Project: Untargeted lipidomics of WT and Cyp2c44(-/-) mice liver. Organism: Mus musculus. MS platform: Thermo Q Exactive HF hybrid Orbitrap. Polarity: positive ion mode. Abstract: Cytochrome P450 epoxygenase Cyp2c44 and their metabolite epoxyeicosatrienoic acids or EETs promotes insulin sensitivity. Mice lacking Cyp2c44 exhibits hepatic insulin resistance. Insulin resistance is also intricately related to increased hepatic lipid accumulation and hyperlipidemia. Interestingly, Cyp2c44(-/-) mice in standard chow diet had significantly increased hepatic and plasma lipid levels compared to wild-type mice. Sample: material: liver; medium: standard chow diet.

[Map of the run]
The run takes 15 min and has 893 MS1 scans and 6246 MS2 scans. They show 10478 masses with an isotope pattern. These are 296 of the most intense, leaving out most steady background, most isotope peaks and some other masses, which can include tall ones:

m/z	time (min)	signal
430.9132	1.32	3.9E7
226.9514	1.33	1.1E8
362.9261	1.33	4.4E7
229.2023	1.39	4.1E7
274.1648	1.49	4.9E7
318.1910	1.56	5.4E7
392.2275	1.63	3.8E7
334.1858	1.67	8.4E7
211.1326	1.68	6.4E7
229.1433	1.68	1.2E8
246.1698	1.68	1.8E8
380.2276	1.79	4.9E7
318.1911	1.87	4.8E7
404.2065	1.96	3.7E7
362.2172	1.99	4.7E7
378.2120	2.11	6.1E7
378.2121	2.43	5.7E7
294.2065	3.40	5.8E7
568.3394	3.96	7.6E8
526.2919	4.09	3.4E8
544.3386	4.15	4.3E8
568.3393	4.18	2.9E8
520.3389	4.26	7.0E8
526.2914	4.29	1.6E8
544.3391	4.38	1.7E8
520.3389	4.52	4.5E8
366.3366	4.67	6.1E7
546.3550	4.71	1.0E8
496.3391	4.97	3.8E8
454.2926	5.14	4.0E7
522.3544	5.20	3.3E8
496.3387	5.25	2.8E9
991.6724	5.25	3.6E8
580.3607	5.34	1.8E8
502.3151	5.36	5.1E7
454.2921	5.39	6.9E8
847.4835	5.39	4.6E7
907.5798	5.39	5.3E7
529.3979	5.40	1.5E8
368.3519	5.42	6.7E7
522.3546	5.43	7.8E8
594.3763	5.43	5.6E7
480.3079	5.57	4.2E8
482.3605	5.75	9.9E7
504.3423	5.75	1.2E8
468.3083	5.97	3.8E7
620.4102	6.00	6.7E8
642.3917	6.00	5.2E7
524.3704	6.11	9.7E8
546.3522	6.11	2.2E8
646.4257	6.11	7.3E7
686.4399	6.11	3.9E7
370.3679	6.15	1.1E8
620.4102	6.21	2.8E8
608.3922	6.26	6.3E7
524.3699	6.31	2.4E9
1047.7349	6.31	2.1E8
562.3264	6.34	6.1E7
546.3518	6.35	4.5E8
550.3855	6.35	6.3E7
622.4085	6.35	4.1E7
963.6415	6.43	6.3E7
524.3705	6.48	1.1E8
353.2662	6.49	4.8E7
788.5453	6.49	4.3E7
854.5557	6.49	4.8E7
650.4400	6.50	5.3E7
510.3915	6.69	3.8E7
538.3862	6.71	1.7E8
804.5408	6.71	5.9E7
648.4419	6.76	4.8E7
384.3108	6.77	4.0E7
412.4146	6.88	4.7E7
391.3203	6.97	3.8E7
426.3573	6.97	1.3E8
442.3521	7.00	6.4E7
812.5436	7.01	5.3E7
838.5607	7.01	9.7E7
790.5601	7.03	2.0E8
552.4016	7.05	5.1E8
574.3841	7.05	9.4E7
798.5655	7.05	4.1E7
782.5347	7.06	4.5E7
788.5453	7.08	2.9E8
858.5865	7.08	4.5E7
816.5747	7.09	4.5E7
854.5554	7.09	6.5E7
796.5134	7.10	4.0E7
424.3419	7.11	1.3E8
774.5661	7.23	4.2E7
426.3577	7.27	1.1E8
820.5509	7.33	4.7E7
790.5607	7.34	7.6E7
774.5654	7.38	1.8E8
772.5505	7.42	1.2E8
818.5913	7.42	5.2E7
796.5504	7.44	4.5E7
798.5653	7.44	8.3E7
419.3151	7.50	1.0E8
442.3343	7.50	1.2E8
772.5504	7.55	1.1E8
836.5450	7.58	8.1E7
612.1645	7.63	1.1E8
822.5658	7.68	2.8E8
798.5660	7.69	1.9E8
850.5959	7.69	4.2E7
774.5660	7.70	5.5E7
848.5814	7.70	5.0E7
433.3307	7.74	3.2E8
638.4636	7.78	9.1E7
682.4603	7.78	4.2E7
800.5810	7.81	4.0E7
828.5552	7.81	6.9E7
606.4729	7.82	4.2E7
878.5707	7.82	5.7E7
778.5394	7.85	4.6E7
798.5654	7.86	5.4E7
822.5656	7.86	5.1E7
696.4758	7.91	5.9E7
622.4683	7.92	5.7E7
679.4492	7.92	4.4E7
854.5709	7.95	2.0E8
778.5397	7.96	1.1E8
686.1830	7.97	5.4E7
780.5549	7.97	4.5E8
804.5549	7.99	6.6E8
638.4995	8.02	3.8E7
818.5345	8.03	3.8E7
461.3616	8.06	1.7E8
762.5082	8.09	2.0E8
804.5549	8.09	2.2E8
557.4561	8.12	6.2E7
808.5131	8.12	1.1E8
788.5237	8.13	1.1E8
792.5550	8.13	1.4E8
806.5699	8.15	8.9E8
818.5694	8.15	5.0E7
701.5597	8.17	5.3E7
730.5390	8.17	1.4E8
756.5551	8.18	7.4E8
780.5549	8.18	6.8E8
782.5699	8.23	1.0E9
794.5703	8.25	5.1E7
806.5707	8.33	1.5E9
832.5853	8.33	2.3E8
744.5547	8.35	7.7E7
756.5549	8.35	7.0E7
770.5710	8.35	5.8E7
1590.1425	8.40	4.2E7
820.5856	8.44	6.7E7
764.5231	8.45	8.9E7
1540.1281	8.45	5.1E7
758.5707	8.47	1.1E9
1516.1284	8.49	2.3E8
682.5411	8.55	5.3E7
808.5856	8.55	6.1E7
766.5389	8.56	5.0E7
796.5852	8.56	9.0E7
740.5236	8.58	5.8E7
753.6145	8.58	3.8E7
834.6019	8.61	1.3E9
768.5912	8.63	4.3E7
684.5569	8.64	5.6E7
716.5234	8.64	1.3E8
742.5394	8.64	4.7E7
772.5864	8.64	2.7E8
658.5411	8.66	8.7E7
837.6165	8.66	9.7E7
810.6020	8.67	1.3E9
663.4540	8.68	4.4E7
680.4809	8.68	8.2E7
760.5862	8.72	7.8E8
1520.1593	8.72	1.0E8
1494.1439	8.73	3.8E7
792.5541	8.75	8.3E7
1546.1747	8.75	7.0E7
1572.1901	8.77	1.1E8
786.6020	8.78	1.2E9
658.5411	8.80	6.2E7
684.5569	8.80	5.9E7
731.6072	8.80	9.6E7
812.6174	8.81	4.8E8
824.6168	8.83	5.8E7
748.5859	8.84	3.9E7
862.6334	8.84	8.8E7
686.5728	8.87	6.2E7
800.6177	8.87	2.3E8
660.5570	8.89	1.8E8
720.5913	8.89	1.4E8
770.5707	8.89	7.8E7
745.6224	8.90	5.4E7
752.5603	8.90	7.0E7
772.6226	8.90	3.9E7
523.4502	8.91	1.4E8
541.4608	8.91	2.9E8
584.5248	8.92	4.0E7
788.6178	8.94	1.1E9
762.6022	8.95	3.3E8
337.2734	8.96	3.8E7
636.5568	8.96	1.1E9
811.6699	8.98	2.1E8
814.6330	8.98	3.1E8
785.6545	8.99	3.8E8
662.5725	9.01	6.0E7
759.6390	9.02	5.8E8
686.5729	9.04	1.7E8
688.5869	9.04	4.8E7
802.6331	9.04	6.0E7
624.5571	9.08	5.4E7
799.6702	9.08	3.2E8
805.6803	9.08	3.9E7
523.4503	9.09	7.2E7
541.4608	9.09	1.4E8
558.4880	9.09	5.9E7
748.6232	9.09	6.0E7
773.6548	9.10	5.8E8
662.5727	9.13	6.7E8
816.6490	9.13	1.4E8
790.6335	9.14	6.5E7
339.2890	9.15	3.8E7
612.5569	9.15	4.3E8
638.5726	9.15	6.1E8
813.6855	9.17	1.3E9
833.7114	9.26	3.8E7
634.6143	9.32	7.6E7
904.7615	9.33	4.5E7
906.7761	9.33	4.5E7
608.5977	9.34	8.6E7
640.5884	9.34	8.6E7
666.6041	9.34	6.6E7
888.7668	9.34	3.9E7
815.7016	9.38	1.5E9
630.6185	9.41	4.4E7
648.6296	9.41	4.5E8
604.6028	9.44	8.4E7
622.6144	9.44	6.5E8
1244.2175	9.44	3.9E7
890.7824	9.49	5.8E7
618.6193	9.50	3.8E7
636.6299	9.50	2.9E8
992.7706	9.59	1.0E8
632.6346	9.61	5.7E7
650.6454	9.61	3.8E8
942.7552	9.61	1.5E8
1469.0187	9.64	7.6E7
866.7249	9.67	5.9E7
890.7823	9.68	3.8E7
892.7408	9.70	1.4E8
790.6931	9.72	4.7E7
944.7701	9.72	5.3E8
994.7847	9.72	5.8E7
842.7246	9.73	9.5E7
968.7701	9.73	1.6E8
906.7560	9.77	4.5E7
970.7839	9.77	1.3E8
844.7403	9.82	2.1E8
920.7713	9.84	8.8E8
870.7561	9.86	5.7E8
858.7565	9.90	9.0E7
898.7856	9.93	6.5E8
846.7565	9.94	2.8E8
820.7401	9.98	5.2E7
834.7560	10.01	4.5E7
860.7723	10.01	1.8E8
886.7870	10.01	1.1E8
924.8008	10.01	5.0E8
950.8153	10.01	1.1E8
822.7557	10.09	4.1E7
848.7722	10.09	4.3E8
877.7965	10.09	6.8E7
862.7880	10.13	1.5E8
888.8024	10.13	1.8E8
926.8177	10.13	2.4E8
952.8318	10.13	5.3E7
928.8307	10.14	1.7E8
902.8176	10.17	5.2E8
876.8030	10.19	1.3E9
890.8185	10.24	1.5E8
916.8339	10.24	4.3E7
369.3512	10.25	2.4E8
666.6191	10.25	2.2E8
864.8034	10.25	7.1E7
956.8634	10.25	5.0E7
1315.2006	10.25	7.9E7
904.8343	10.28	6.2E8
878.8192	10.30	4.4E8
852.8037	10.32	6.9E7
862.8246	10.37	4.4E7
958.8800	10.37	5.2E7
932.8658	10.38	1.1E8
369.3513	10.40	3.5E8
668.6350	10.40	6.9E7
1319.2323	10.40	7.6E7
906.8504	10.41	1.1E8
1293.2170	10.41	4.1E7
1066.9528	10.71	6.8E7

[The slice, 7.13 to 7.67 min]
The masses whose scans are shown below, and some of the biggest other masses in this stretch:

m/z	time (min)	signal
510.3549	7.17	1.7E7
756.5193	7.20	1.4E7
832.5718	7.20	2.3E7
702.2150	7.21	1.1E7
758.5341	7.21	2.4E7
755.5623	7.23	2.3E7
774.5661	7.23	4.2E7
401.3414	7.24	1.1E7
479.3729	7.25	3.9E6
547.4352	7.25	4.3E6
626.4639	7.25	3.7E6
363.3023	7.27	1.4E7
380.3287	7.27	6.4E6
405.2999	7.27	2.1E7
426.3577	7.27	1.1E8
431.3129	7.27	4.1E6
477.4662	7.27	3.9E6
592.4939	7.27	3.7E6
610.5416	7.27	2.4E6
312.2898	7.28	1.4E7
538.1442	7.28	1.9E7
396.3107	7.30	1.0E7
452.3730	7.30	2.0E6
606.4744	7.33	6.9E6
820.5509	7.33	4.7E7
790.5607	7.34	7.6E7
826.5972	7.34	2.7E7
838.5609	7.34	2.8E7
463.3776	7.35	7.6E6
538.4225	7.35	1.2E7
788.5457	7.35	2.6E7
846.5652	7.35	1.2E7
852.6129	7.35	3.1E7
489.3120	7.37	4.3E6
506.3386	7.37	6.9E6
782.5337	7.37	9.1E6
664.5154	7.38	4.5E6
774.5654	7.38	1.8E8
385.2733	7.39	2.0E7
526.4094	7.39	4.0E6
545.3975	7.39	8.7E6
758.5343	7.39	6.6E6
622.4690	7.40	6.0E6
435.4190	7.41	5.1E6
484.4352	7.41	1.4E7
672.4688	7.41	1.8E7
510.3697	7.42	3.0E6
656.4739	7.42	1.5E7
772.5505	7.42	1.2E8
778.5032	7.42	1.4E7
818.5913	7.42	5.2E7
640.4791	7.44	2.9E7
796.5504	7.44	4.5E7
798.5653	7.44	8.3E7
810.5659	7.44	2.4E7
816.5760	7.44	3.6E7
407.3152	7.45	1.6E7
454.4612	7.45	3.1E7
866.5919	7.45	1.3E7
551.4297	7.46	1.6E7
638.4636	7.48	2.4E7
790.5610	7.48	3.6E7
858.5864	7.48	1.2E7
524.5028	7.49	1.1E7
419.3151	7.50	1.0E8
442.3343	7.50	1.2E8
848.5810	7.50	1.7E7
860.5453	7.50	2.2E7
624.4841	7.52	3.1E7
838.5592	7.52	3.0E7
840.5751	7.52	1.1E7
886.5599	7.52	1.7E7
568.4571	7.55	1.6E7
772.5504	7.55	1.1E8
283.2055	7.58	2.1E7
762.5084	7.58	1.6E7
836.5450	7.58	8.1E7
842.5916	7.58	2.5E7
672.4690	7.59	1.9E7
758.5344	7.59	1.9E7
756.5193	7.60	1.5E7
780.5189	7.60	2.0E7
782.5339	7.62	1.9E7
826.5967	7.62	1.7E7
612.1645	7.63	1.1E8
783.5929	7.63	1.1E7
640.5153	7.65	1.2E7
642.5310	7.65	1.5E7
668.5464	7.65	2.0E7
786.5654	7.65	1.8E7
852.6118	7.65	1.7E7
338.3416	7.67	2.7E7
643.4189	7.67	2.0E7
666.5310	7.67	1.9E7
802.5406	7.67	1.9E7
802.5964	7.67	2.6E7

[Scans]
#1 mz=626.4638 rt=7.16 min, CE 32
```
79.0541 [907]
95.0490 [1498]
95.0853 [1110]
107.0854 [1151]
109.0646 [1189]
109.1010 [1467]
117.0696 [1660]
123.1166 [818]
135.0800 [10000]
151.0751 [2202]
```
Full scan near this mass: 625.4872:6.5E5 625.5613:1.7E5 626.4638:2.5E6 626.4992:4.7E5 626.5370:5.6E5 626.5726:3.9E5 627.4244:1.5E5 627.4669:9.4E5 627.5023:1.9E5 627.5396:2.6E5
Formula candidates: C35H64NO8+ 0.63. If C35H64NO8+: peaks explained: 151.0751 C9H11O2+, 135.0800 C9H11O+, 117.0696 C9H9+, 109.1010 C8H13+, 109.0646 C7H9O+, 107.0854 C8H11+, 95.0853 C7H11+, 95.0490 C6H7O+, 79.0541 C6H7+. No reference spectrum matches.

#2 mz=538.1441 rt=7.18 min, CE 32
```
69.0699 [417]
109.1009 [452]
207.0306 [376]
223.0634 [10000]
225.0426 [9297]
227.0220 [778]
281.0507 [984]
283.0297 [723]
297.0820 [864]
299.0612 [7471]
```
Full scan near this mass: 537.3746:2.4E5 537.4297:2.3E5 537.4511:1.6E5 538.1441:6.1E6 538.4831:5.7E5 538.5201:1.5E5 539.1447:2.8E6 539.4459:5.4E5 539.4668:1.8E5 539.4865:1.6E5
Likely siloxane background ion. Confidence 0.95.

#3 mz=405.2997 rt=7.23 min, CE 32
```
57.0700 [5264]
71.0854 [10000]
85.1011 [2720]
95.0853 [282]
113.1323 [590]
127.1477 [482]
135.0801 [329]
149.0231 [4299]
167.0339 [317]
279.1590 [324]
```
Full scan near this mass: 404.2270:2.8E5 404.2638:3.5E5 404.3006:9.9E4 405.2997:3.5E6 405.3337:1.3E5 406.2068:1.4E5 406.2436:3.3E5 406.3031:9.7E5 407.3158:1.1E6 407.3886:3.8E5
Ion C25H41O4+, likely [M+H]+ of C25H40O4; structure open. Confidence 0.95. Class: Benzene and substituted derivatives.
Peak assignments: 57.0700 C4H9+; 71.0854 C5H11+; 85.1011 C6H13+; 113.1323 C8H17+; 127.1477 C9H19+; 149.0231 C8H5O3+
Chance of each structure for C25H40O4 [M+H]+: 1-O-heptyl 2-O-(8-methylnonyl) benzene-1,2-dicarboxylate, CCCCCCCOC(=O)c1ccccc1C(=O)OCCCCCCCC(C)C: 20%; CC(C)CCCCCCCOC(=O)c1ccccc1C(=O)OCCCCC(C)C (in silico): 10%; CC(C)CCCCCCOC(=O)c1ccccc1C(=O)OCCCCCC(C)C: 5%; CCCCCCCCCCOC(=O)c1ccccc1C(=O)OC(C(C)C)C(C)C: 4%; other: 61%

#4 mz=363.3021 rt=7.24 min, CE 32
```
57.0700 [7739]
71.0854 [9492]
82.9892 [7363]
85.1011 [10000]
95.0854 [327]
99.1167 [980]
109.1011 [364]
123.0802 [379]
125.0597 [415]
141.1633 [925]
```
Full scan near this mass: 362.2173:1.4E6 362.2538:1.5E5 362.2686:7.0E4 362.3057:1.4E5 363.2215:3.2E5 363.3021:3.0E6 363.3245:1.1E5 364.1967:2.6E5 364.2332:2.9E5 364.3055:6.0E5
Low-mass fragments fit 141.1633 C10H21+, 99.1167 C7H15+, 85.1011 C6H13+, 71.0854 C5H11+, 57.0700 C4H9+. Formula candidates: C20H44O3P+ 0.09; C22H39N2O2+ 0.09. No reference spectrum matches.

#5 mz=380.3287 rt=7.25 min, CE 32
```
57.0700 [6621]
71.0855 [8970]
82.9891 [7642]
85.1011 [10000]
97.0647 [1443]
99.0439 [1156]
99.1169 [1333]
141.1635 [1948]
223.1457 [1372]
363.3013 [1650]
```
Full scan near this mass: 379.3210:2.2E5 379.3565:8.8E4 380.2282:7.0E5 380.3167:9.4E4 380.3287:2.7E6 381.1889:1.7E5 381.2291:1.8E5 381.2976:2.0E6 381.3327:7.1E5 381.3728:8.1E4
Losses from the precursor: NH3 to 363.3013. Low-mass fragments fit 141.1635 C10H21+, 99.1169 C7H15+, 85.1011 C6H13+, 71.0855 C5H11+, 57.0700 C4H9+. Formula candidates: C20H47NO3P+ 0.17. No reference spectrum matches.

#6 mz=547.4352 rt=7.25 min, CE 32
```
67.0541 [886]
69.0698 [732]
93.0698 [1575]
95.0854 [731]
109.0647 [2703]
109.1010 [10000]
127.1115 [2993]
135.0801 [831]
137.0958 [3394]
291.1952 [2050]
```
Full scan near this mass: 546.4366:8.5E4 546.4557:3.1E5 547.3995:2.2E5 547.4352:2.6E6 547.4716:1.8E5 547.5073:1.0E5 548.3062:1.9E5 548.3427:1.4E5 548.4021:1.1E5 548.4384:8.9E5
Best ion formula, uncertain: C34H59O5+. Confidence 0.54.
Peak assignments: 67.0541 C5H7+; 69.0698 C5H9+; 93.0698 C7H9+; 95.0854 C7H11+; 109.0647 C7H9O+; 109.1010 C8H13+; 127.1115 C8H15O+; 135.0801 C9H11O+; 137.0958 C9H13O+; 291.1952 C18H27O3+

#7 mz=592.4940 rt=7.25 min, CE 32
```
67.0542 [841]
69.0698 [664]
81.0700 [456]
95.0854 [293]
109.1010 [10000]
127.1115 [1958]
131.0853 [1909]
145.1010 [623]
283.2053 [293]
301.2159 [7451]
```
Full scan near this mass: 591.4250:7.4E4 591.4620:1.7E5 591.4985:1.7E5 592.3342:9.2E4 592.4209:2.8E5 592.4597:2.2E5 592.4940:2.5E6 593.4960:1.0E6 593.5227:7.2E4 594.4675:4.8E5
Ion C36H66NO5+, likely [M+NH4]+ of C36H62O5; structure open. Confidence 0.81.
Peak assignments: 67.0542 C5H7+; 69.0698 C5H9+; 81.0700 C6H9+; 109.1010 C8H13+; 127.1115 C8H15O+; 131.0853 C10H11+; 145.1010 C11H13+; 301.2159 C20H29O2+

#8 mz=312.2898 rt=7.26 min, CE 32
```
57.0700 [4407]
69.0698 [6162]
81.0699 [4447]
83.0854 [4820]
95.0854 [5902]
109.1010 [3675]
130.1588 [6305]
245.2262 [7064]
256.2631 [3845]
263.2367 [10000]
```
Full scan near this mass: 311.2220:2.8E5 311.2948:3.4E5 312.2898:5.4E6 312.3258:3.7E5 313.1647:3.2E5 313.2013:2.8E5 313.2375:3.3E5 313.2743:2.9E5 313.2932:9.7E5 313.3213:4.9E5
Composition C19H38NO2+; not identified further. Confidence 1.00.
Peak assignments: 57.0700 C4H9+; 69.0698 C5H9+; 81.0699 C6H9+; 83.0854 C6H11+; 95.0854 C7H11+; 109.1010 C8H13+; 245.2262 C18H29+; 256.2631 C16H34NO+ loss of C3H4O; 263.2367 C18H31O+

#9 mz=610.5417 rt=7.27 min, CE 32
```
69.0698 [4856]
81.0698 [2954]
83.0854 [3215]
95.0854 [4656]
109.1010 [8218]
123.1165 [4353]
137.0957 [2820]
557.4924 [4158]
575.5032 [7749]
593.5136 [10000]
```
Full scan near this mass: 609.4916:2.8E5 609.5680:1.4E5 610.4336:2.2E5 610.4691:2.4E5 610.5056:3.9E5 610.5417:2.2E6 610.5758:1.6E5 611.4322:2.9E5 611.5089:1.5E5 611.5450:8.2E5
Tentatively reticulation-1, CCCCCCCCCCCCC(O)C1CCC(C(O)CCCCCCCCCCCCCCC2=CC(C)OC2=O)O1 or a related isomer (C37H68O5, [M+NH4]+). Confidence 0.51.
Peak assignments: 69.0698 C5H9+; 81.0698 C6H9+; 83.0854 C6H11+; 95.0854 C7H11+; 109.1010 C8H13+; 137.0957 C9H13O+; 557.4924 C37H65O3+ loss of 2 H2O + NH3; 575.5032 C37H67O4+ loss of H2O + NH3; 593.5136 C37H69O5+ loss of NH3
Chance of each structure for C37H68O5 [M+NH4]+: reticulation-1, CCCCCCCCCCCCC(O)C1CCC(C(O)CCCCCCCCCCCCCCC2=CC(C)OC2=O)O1: 12%; CCCCCCCCCCC(O)C1CCC(C(O)CCCCCCCCCCCCCCCCC2=CC(C)OC2=O)O1: 4%; CCCCCC=CCC=CCCCCCCCC(=O)C(O)(C(=O)CCCCCCCCCCCCCCC)C(O)CO: 4%; uvariamicin-I, CCCCCCCCCCCCCCC(O)C1CCC(C(O)CCCCCCCCCCCCC2=CC(C)OC2=O)O1: 3%; Uvariamicin IV, CCCCCCCCCCCCCCCCC(O)C1CCC(C(O)CCCCCCCCCCC2=CC(C)OC2=O)O1: 3%; other: 74%

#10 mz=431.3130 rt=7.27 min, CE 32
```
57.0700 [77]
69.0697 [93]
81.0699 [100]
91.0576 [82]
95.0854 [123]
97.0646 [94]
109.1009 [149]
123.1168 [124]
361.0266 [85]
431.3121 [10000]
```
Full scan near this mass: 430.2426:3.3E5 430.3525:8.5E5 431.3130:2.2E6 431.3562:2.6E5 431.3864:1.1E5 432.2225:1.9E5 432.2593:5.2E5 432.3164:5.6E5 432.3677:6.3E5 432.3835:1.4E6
Ion C25H44NaO4+, likely [M+Na]+ of C25H44O4; structure open. Another ion of the same compound would help confirm this. Confidence 0.88.
Peak assignments: 57.0700 C4H9+; 69.0697 C5H9+; 81.0699 C6H9+; 95.0854 C7H11+; 97.0646 C6H9O+; 109.1009 C8H13+; 431.3121 C25H44NaO4+ (precursor)

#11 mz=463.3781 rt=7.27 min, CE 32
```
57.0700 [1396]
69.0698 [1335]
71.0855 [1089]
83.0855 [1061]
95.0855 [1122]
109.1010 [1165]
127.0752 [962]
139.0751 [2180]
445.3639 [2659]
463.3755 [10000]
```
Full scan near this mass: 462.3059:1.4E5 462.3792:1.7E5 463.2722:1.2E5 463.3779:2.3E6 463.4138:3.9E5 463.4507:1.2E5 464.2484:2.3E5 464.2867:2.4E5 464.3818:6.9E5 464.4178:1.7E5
Composition C29H51O4+; not identified further. Confidence 0.98.
Peak assignments: 57.0700 C4H9+; 69.0698 C5H9+; 71.0855 C5H11+; 83.0855 C6H11+; 95.0855 C7H11+; 109.1010 C8H13+; 127.0752 C7H11O2+; 139.0751 C8H11O2+; 445.3639 C29H49O3+ loss of H2O; 463.3755 C29H51O4+ (precursor)

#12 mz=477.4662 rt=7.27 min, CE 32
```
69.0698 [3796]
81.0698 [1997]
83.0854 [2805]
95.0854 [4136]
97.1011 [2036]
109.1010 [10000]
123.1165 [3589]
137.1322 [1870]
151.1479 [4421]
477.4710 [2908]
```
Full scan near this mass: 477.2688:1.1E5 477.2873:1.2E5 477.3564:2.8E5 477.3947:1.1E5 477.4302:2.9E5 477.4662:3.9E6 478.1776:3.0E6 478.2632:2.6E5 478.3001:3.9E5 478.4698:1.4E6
Composition C32H61O2+; not identified further. Confidence 0.92.
Peak assignments: 69.0698 C5H9+; 81.0698 C6H9+; 83.0854 C6H11+; 95.0854 C7H11+; 97.1011 C7H13+; 109.1010 C8H13+; 137.1322 C10H17+; 151.1479 C11H19+; 477.4710 C32H61O2+ (precursor)

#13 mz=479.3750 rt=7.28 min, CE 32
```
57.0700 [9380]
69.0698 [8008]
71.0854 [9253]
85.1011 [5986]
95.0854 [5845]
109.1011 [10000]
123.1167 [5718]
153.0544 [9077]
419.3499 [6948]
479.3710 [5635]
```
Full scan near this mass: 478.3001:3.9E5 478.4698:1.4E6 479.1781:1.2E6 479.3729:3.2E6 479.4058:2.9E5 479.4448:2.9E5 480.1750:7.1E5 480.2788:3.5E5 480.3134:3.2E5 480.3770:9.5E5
Ion C29H51O5+, likely [M+H]+ of C29H50O5; structure open. Confidence 0.94.
Peak assignments: 57.0700 C4H9+; 69.0698 C5H9+; 71.0854 C5H11+; 85.1011 C6H13+; 95.0854 C7H11+; 109.1011 C8H13+; 153.0544 C8H9O3+; 419.3499 C27H47O3+ loss of C2H4O2; 479.3710 C29H51O5+ (precursor)

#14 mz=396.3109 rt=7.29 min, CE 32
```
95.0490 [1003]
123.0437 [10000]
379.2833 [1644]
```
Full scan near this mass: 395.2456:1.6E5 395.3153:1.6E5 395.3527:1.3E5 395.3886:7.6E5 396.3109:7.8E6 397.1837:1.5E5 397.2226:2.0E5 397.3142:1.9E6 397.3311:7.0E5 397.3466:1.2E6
Ion C23H42NO4+, likely [M+NH4]+ of C23H38O4; structure open. Confidence 0.98.
Peak assignments: 95.0490 C6H7O+; 123.0437 C7H7O2+; 379.2833 C23H39O4+ loss of NH3

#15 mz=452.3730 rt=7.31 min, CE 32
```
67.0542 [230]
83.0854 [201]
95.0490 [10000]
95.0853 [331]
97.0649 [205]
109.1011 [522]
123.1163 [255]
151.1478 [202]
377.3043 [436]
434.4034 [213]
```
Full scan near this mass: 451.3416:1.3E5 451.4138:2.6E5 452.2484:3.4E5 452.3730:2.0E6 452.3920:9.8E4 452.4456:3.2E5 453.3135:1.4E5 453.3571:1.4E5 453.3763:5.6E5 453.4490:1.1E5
Ion C27H50NO4+, likely [M+NH4]+ of C27H46O4; structure open. This scan alone may not settle the call. Confidence 0.84.
Peak assignments: 95.0490 C6H7O+; 109.1011 C8H13+; 377.3043 C24H41O3+ loss of C3H9NO

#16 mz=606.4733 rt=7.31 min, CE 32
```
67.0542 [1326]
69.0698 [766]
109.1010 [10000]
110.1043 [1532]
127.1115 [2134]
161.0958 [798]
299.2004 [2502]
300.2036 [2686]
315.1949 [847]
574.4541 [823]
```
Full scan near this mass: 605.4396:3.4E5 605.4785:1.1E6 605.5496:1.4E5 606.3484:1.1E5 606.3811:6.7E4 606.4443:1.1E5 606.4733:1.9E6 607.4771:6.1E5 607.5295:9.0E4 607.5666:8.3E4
Best ion formula, uncertain: C36H64NO6+. Confidence 0.70.
Peak assignments: 67.0542 C5H7+; 69.0698 C5H9+; 109.1010 C8H13+; 127.1115 C8H15O+; 161.0958 C11H13O+; 299.2004 C20H27O2+; 315.1949 C20H27O3+

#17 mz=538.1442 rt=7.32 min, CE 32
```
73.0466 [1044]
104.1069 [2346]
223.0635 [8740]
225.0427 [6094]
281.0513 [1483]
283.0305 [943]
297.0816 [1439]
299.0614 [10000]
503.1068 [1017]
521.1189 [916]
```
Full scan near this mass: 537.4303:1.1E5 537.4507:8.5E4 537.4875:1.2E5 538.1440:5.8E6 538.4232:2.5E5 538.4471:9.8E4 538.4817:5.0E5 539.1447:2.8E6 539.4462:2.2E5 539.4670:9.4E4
Losses from the precursor: H2O + NH3 to 503.1068. Low-mass fragments fit 104.1069 C5H14NO+. Often a marker: 104.1069 (choline); isomers are possible. No formula scored well. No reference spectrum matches.

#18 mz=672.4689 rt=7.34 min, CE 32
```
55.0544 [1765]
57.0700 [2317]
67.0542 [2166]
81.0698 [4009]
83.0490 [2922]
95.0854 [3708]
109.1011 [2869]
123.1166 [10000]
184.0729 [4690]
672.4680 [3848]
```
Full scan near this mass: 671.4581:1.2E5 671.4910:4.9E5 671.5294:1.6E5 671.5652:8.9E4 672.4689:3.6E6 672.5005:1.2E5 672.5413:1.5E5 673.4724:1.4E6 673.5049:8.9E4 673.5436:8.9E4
Low-mass fragments fit 109.1011 C8H13+, 95.0854 C7H11+, 81.0698 C6H9+, 67.0542 C5H7+, 57.0700 C4H9+, 55.0544 C4H7+. No formula scored well. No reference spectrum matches.

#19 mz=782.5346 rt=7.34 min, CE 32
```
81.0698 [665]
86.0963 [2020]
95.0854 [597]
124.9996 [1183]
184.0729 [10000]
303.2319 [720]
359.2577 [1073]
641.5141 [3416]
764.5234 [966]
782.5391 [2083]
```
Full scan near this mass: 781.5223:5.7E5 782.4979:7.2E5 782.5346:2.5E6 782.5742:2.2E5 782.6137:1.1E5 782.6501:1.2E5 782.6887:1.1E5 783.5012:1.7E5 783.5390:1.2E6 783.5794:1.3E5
Best ion formula, uncertain: C43H77NO9P+. This scan alone may not settle the call. Confidence 0.84.
Peak assignments: 81.0698 C6H9+; 86.0963 C5H12N+; 95.0854 C7H11+; 124.9996 C2H6O4P+; 184.0729 C5H15NO4P+; 303.2319 C20H31O2+; 359.2577 C23H35O3+; 641.5141 C41H69O5+; 764.5234 C43H75NO8P+ loss of H2O; 782.5391 C43H77NO9P+ (precursor)

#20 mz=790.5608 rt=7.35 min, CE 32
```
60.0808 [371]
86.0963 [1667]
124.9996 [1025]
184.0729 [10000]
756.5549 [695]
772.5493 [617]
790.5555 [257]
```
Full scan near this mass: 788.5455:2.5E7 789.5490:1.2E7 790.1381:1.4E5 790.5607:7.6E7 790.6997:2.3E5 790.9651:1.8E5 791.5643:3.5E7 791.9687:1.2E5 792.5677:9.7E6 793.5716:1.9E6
Tentatively the lipid PC 34:2;O2 (C42H80NO10P, [M+H]+). Confidence 0.64.
Peak assignments: 86.0963 C5H12N+; 124.9996 C2H6O4P+; 184.0729 C5H15NO4P+; 772.5493 C42H79NO9P+ loss of H2O; 790.5555 C42H81NO10P+ (precursor)

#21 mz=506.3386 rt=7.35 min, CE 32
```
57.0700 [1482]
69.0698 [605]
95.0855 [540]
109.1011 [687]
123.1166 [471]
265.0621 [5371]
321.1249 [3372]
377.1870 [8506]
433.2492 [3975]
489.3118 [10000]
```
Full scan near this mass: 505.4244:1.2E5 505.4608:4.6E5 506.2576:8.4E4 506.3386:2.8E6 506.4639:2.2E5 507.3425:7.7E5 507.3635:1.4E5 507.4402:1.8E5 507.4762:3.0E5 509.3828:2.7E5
[M+NH4]+ of C29H45O4P; best candidate, uncertain: bis(2,4-ditert-butylphenyl) methyl phosphate, COP(=O)(Oc1ccc(C(C)(C)C)cc1C(C)(C)C)Oc1ccc(C(C)(C)C)cc1C(C)(C)C. Confidence 0.61.
Peak assignments: 57.0700 C4H9+; 69.0698 C5H9+; 95.0855 C7H11+; 109.1011 C8H13+; 265.0621 C13H14O4P+; 321.1249 C17H22O4P+; 377.1870 C21H30O4P+; 433.2492 C25H38O4P+ loss of C4H11N; 489.3118 C29H46O4P+ loss of NH3
Chance of each structure for C29H45O4P [M+NH4]+: bis(2,4-ditert-butylphenyl) methyl phosphate, COP(=O)(Oc1ccc(C(C)(C)C)cc1C(C)(C)C)Oc1ccc(C(C)(C)C)cc1C(C)(C)C: 61%; other: 39%

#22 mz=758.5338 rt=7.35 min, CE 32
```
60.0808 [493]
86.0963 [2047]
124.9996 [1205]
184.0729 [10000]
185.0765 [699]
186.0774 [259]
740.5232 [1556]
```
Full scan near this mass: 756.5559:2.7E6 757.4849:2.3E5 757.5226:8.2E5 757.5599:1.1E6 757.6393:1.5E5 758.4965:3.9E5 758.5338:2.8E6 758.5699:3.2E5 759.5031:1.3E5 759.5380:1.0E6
Best ion formula, uncertain: C41H77NO9P+. Confidence 0.68.
Peak assignments: 60.0808 C3H10N+; 86.0963 C5H12N+; 124.9996 C2H6O4P+; 184.0729 C5H15NO4P+; 740.5232 C41H75NO8P+ loss of H2O

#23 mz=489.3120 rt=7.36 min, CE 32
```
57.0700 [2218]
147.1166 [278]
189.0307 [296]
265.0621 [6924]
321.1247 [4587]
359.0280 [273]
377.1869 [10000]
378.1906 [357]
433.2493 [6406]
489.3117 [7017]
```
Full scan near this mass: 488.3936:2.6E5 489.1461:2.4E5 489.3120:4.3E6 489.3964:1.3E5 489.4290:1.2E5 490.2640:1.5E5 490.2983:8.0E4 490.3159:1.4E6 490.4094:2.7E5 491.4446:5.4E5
Appears at about the same time as scan 21, and the two masses fit one molecule, C29H45O4P, as [M+NH4]+ there and [M+H]+ here. So this ion is probably C29H46O4P+.
Peak assignments: 57.0700 C4H9+; 265.0621 C13H14O4P+; 321.1247 C17H22O4P+; 377.1869 C21H30O4P+; 433.2493 C25H38O4P+ loss of C4H8; 489.3117 C29H46O4P+ (precursor)

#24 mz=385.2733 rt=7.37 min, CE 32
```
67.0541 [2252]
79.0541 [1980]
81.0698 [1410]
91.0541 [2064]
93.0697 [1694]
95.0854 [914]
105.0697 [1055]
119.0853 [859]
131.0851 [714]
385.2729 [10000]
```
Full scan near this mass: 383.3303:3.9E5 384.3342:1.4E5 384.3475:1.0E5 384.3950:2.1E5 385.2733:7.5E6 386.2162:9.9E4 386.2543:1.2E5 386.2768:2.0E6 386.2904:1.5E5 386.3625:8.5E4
Composition C25H37O3+; not identified further. Confidence 0.99.
Peak assignments: 67.0541 C5H7+; 79.0541 C6H7+; 81.0698 C6H9+; 91.0541 C7H7+; 93.0697 C7H9+; 95.0854 C7H11+; 105.0697 C8H9+; 119.0853 C9H11+; 131.0851 C10H11+; 385.2729 C25H37O3+ (precursor)

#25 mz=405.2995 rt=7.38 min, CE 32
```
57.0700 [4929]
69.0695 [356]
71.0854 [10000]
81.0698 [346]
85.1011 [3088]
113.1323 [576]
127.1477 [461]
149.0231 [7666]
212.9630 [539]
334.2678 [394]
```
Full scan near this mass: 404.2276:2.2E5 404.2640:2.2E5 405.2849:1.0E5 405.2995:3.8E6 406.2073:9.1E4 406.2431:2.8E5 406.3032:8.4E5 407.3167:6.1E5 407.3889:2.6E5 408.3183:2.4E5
Ion C25H41O4+, likely [M+H]+ of C25H40O4; structure open. Confidence 0.95.
Peak assignments: 57.0700 C4H9+; 71.0854 C5H11+; 85.1011 C6H13+; 113.1323 C8H17+; 127.1477 C9H19+; 149.0231 C8H5O3+
Chance of each structure for C25H40O4 [M+H]+: 1-O-heptyl 2-O-(8-methylnonyl) benzene-1,2-dicarboxylate, CCCCCCCOC(=O)c1ccccc1C(=O)OCCCCCCCC(C)C: 20%; CC(C)CCCCCCCOC(=O)c1ccccc1C(=O)OCCCCC(C)C (in silico): 10%; CC(C)CCCCCCOC(=O)c1ccccc1C(=O)OCCCCCC(C)C: 5%; CCCCCCCCCCOC(=O)c1ccccc1C(=O)OC(C(C)C)C(C)C: 4%; other: 61%

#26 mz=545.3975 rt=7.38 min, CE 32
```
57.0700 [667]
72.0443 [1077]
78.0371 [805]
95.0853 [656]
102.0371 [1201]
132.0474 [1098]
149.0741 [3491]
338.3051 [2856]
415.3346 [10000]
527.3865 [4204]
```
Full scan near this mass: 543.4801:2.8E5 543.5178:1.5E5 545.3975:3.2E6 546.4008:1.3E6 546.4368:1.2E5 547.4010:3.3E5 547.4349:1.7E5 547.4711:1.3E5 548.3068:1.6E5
Ion C29H57N2O5S+, likely [M+H]+ of C29H56N2O5S; structure open. Confidence 0.96.
Peak assignments: 57.0700 C4H9+; 72.0443 C3H6NO+; 78.0371 C2H8NS+; 95.0853 C7H11+; 102.0371 C4H8NS+; 132.0474 C5H10NOS+; 149.0741 C5H13N2OS+; 338.3051 C21H40NO2+; 415.3346 C23H47N2O2S+; 527.3865 C29H55N2O4S+ loss of H2O
Chance of each structure for C29H56N2O5S [M+H]+: CCCCCCCCCCCCCCCCCC(=O)SCCNC(=O)CCNC(=O)C(O)C(C)(C)CO (in silico): 21%; other: 79%

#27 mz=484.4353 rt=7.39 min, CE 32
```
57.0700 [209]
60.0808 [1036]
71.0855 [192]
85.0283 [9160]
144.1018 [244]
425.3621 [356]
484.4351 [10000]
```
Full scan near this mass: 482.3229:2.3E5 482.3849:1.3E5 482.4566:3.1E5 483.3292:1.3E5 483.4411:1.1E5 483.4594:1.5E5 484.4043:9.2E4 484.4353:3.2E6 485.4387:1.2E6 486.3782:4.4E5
Level 3: CAR 22:0 | C29H57NO4 | [M+H]+.
Peak assignments: 60.0808 C3H10N+; 85.0283 C4H5O2+; 484.4351 C29H58NO4+ (precursor)

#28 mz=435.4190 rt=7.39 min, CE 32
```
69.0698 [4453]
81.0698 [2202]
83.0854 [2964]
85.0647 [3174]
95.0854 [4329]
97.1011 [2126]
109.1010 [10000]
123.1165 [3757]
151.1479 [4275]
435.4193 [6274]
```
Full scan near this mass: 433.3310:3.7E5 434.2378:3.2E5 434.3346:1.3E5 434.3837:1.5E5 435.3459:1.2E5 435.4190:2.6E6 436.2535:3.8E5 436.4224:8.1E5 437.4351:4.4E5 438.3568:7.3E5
Composition C29H55O2+; not identified further. Confidence 0.96.
Peak assignments: 69.0698 C5H9+; 81.0698 C6H9+; 83.0854 C6H11+; 85.0647 C5H9O+; 95.0854 C7H11+; 97.1011 C7H13+; 109.1010 C8H13+; 151.1479 C11H19+; 435.4193 C29H55O2+ (precursor)

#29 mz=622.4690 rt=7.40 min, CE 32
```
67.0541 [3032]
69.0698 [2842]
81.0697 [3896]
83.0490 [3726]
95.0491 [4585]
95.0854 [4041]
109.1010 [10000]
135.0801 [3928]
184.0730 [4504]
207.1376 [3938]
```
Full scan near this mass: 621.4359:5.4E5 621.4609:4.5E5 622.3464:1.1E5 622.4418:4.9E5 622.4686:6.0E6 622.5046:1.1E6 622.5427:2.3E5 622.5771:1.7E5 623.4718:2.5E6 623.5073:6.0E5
Low-mass fragments fit 109.1010 C8H13+, 95.0854 C7H11+, 81.0697 C6H9+, 69.0698 C5H9+, 67.0541 C5H7+. No formula scored well. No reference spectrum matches.

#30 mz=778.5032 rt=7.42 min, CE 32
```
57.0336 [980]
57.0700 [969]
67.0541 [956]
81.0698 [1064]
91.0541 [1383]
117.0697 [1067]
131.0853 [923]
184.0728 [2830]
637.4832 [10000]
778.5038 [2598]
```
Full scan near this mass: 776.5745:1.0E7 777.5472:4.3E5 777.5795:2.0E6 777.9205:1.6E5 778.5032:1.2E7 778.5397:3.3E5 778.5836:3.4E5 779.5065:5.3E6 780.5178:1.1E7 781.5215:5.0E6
Composition C43H73NO9P+; not identified further. Confidence 0.92.
Peak assignments: 57.0336 C3H5O+; 57.0700 C4H9+; 67.0541 C5H7+; 81.0698 C6H9+; 91.0541 C7H7+; 117.0697 C9H9+; 131.0853 C10H11+; 184.0728 C5H15NO4P+; 637.4832 C41H65O5+; 778.5038 C43H73NO9P+ (precursor)

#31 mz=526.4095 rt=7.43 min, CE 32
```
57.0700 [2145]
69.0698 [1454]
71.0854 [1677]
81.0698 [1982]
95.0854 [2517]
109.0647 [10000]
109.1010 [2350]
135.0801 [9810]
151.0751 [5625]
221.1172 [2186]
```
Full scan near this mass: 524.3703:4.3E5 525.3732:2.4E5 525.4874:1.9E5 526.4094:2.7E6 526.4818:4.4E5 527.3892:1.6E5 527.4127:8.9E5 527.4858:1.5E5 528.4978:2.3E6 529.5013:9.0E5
Ion C30H56NO6+, likely [M+NH4]+ of C30H52O6; structure open. Confidence 0.77.
Peak assignments: 57.0700 C4H9+; 69.0698 C5H9+; 71.0854 C5H11+; 81.0698 C6H9+; 95.0854 C7H11+; 109.0647 C7H9O+; 109.1010 C8H13+; 135.0801 C9H11O+; 151.0751 C9H11O2+; 221.1172 C13H17O3+

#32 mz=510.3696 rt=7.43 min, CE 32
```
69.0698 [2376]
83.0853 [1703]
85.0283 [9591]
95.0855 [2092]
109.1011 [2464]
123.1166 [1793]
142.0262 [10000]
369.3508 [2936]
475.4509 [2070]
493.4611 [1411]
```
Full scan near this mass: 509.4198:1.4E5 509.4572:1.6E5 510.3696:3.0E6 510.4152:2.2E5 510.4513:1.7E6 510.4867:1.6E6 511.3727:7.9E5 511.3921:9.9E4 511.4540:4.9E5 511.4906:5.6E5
Tentatively CC(C)CCCC(C)C1CCC2C3CC=C4CC(OP(=O)(O)OCCN)CCC4(C)C3CCC12C or a related isomer (C29H52NO4P, [M+H]+). Confidence 0.51. The spectrum may be mixed.
Peak assignments: 69.0698 C5H9+; 83.0853 C6H11+; 95.0855 C7H11+; 109.1011 C8H13+; 142.0262 C2H9NO4P+; 369.3508 C27H45+

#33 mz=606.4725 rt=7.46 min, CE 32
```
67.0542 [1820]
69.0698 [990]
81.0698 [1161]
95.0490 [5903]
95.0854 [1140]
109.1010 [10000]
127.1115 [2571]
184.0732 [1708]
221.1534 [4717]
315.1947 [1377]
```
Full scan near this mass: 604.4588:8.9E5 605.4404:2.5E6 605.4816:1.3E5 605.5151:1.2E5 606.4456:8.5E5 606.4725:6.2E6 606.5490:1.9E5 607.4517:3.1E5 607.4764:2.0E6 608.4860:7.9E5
Ion C36H64NO6+, likely [M+NH4]+ of C36H60O6; structure open. Confidence 0.91.
Peak assignments: 67.0542 C5H7+; 69.0698 C5H9+; 81.0698 C6H9+; 95.0490 C6H7O+; 95.0854 C7H11+; 109.1010 C8H13+; 127.1115 C8H15O+; 221.1534 C14H21O2+; 315.1947 C20H27O3+

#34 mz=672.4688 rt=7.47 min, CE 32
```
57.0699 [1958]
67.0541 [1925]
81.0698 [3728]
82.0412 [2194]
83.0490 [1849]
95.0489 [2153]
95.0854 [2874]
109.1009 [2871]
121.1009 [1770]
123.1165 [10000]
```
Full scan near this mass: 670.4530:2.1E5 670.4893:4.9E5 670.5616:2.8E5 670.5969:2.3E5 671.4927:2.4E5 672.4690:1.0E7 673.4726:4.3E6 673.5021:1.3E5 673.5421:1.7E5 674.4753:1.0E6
Low-mass fragments fit 109.1009 C8H13+, 95.0854 C7H11+, 81.0698 C6H9+, 67.0541 C5H7+, 57.0699 C4H9+. Formula candidates: C36H66NO10+ 0.35. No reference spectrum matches.

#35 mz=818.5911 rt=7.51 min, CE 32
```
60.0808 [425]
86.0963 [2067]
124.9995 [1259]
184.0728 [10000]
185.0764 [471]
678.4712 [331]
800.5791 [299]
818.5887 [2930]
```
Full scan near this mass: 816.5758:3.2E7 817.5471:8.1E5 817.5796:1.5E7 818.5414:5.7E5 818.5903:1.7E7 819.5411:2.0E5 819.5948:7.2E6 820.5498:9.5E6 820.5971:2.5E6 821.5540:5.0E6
Tentatively the lipid PC 36:2;O2 (C44H84NO10P, [M+H]+). Confidence 0.68.
Peak assignments: 60.0808 C3H10N+; 86.0963 C5H12N+; 124.9995 C2H6O4P+; 184.0728 C5H15NO4P+; 818.5887 C44H85NO10P+ (precursor)

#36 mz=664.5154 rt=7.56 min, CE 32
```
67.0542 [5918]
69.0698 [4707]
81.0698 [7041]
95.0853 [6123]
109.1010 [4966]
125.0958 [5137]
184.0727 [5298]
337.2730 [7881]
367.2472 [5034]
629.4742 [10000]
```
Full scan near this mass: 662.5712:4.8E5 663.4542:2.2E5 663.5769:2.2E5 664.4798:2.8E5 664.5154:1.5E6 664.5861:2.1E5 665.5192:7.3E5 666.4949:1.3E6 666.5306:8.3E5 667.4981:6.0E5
Losses from the precursor: H2O + NH3 to 629.4742. Low-mass fragments fit 109.1010 C8H13+, 95.0853 C7H11+, 81.0698 C6H9+, 69.0698 C5H9+, 67.0542 C5H7+. No formula scored well. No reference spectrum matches.

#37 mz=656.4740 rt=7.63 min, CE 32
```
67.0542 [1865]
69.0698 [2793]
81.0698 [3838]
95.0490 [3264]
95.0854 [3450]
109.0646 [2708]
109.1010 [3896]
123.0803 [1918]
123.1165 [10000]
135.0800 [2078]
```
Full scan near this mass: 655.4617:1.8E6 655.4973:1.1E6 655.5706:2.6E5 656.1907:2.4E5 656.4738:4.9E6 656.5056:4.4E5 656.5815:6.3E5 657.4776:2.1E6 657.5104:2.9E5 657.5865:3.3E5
Ion C36H66NO9+, likely [M+NH4]+ of C36H62O9; structure open. Confidence 0.71.
Peak assignments: 67.0542 C5H7+; 69.0698 C5H9+; 81.0698 C6H9+; 95.0490 C6H7O+; 95.0854 C7H11+; 109.0646 C7H9O+; 109.1010 C8H13+; 135.0800 C9H11O+

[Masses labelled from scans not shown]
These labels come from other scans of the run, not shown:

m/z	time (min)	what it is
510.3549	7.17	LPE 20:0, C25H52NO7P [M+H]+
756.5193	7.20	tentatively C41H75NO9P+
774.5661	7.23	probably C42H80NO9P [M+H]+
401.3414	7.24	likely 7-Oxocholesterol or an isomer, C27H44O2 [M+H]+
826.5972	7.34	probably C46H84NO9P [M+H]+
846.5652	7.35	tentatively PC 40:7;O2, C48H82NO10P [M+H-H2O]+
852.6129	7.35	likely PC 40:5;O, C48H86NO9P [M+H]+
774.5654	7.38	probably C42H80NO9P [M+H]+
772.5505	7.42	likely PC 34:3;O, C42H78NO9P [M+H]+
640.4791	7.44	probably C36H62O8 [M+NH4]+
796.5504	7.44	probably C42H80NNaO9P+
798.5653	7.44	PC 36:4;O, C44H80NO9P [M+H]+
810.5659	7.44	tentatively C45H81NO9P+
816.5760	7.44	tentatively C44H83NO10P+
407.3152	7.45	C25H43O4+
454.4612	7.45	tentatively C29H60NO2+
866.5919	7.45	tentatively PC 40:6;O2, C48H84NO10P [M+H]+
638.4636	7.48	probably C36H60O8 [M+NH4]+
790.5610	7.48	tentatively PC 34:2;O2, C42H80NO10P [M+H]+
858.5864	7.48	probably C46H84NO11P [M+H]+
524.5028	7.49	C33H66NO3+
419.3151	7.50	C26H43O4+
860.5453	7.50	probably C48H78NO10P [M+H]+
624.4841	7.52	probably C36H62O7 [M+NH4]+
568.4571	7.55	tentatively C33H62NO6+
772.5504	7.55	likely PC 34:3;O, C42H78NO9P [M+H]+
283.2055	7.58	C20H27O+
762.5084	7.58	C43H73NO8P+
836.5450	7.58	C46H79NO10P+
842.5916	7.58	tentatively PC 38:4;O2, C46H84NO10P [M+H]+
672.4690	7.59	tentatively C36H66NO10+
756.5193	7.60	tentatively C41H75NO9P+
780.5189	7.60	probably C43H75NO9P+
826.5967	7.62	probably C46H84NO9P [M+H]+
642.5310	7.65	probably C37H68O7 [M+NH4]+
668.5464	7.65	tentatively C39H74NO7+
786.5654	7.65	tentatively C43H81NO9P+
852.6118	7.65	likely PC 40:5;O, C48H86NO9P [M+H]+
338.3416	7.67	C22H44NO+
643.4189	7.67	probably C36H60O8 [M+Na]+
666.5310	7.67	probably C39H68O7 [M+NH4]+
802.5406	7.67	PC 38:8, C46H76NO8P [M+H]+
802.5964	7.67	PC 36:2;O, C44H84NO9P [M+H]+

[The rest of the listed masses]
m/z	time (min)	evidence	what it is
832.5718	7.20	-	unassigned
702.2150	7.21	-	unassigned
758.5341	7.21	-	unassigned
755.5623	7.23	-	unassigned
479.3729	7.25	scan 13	probably C29H50O5 [M+H]+
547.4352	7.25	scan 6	tentatively C34H59O5+
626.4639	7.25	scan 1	unassigned
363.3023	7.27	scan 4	unassigned
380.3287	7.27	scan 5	unassigned
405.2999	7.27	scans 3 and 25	probably C25H40O4 [M+H]+
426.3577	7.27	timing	probably [M+NH4]+ of the molecule that gives 431.3129 (C25H44O4)
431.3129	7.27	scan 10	probably C25H44O4 [M+Na]+
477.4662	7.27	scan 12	C32H61O2+
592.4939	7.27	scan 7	probably C36H62O5 [M+NH4]+
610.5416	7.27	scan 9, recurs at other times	tentatively reticulation-1 or an isomer, C37H68O5 [M+NH4]+ (perhaps background, or a peak's tail)
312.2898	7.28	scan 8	C19H38NO2+
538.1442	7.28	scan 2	probably a siloxane background ion
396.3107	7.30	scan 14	probably C23H38O4 [M+NH4]+
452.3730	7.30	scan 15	probably C27H46O4 [M+NH4]+
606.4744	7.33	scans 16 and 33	probably C36H60O6 [M+NH4]+
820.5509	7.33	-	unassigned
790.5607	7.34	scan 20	tentatively PC 34:2;O2, C42H80NO10P [M+H]+
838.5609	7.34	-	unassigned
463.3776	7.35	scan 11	C29H51O4+
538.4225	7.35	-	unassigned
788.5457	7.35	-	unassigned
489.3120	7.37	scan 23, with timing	probably [M+H]+ of the molecule that gives 506.3386 (tentatively bis(2,4-ditert-butylphenyl) methyl phosphate), usually a lab contaminant
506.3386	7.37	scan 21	tentatively bis(2,4-ditert-butylphenyl) methyl phosphate, C29H45O4P [M+NH4]+, usually a lab contaminant
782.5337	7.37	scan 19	tentatively C43H77NO9P+
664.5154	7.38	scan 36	unassigned
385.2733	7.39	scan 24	C25H37O3+
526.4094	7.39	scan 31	probably C30H52O6 [M+NH4]+
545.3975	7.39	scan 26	probably C29H56N2O5S [M+H]+
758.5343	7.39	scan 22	tentatively C41H77NO9P+
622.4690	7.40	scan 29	unassigned
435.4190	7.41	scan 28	C29H55O2+
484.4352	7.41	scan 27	CAR 22:0, C29H57NO4 [M+H]+
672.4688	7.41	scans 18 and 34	unassigned
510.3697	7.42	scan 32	tentatively CC(C)CCCC(C)C1CCC2C3CC=C4CC(OP(=O)(O)OCCN)CCC4(C)C3CCC12C or an isomer, C29H52NO4P [M+H]+ (the spectrum may be mixed)
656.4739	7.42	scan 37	probably C36H62O9 [M+NH4]+
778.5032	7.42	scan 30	C43H73NO9P+
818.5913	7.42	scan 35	tentatively PC 36:2;O2, C44H84NO10P [M+H]+
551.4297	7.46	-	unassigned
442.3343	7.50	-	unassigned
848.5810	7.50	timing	probably [M+H-H2O]+ of the molecule that gives 866.5919 (tentatively PC 40:6;O2)
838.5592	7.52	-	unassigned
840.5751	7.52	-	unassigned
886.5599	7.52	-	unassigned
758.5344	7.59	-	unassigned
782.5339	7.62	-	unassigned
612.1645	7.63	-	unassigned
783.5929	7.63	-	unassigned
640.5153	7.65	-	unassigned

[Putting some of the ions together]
- At 7.27 min, 2 masses probably come from one molecule, C25H44O4: 431.3129 [M+Na]+ and 426.3577 [M+NH4]+.
- At 7.37 min, 2 masses probably come from one molecule, tentatively bis(2,4-ditert-butylphenyl) methyl phosphate (C29H45O4P), usually a lab contaminant: 506.3386 [M+NH4]+ and 489.3120 [M+H]+.
- At 7.45 min, 2 masses probably come from one molecule, tentatively PC 40:6;O2 (C48H84NO10P): 866.5919 [M+H]+ and 848.5810 [M+H-H2O]+.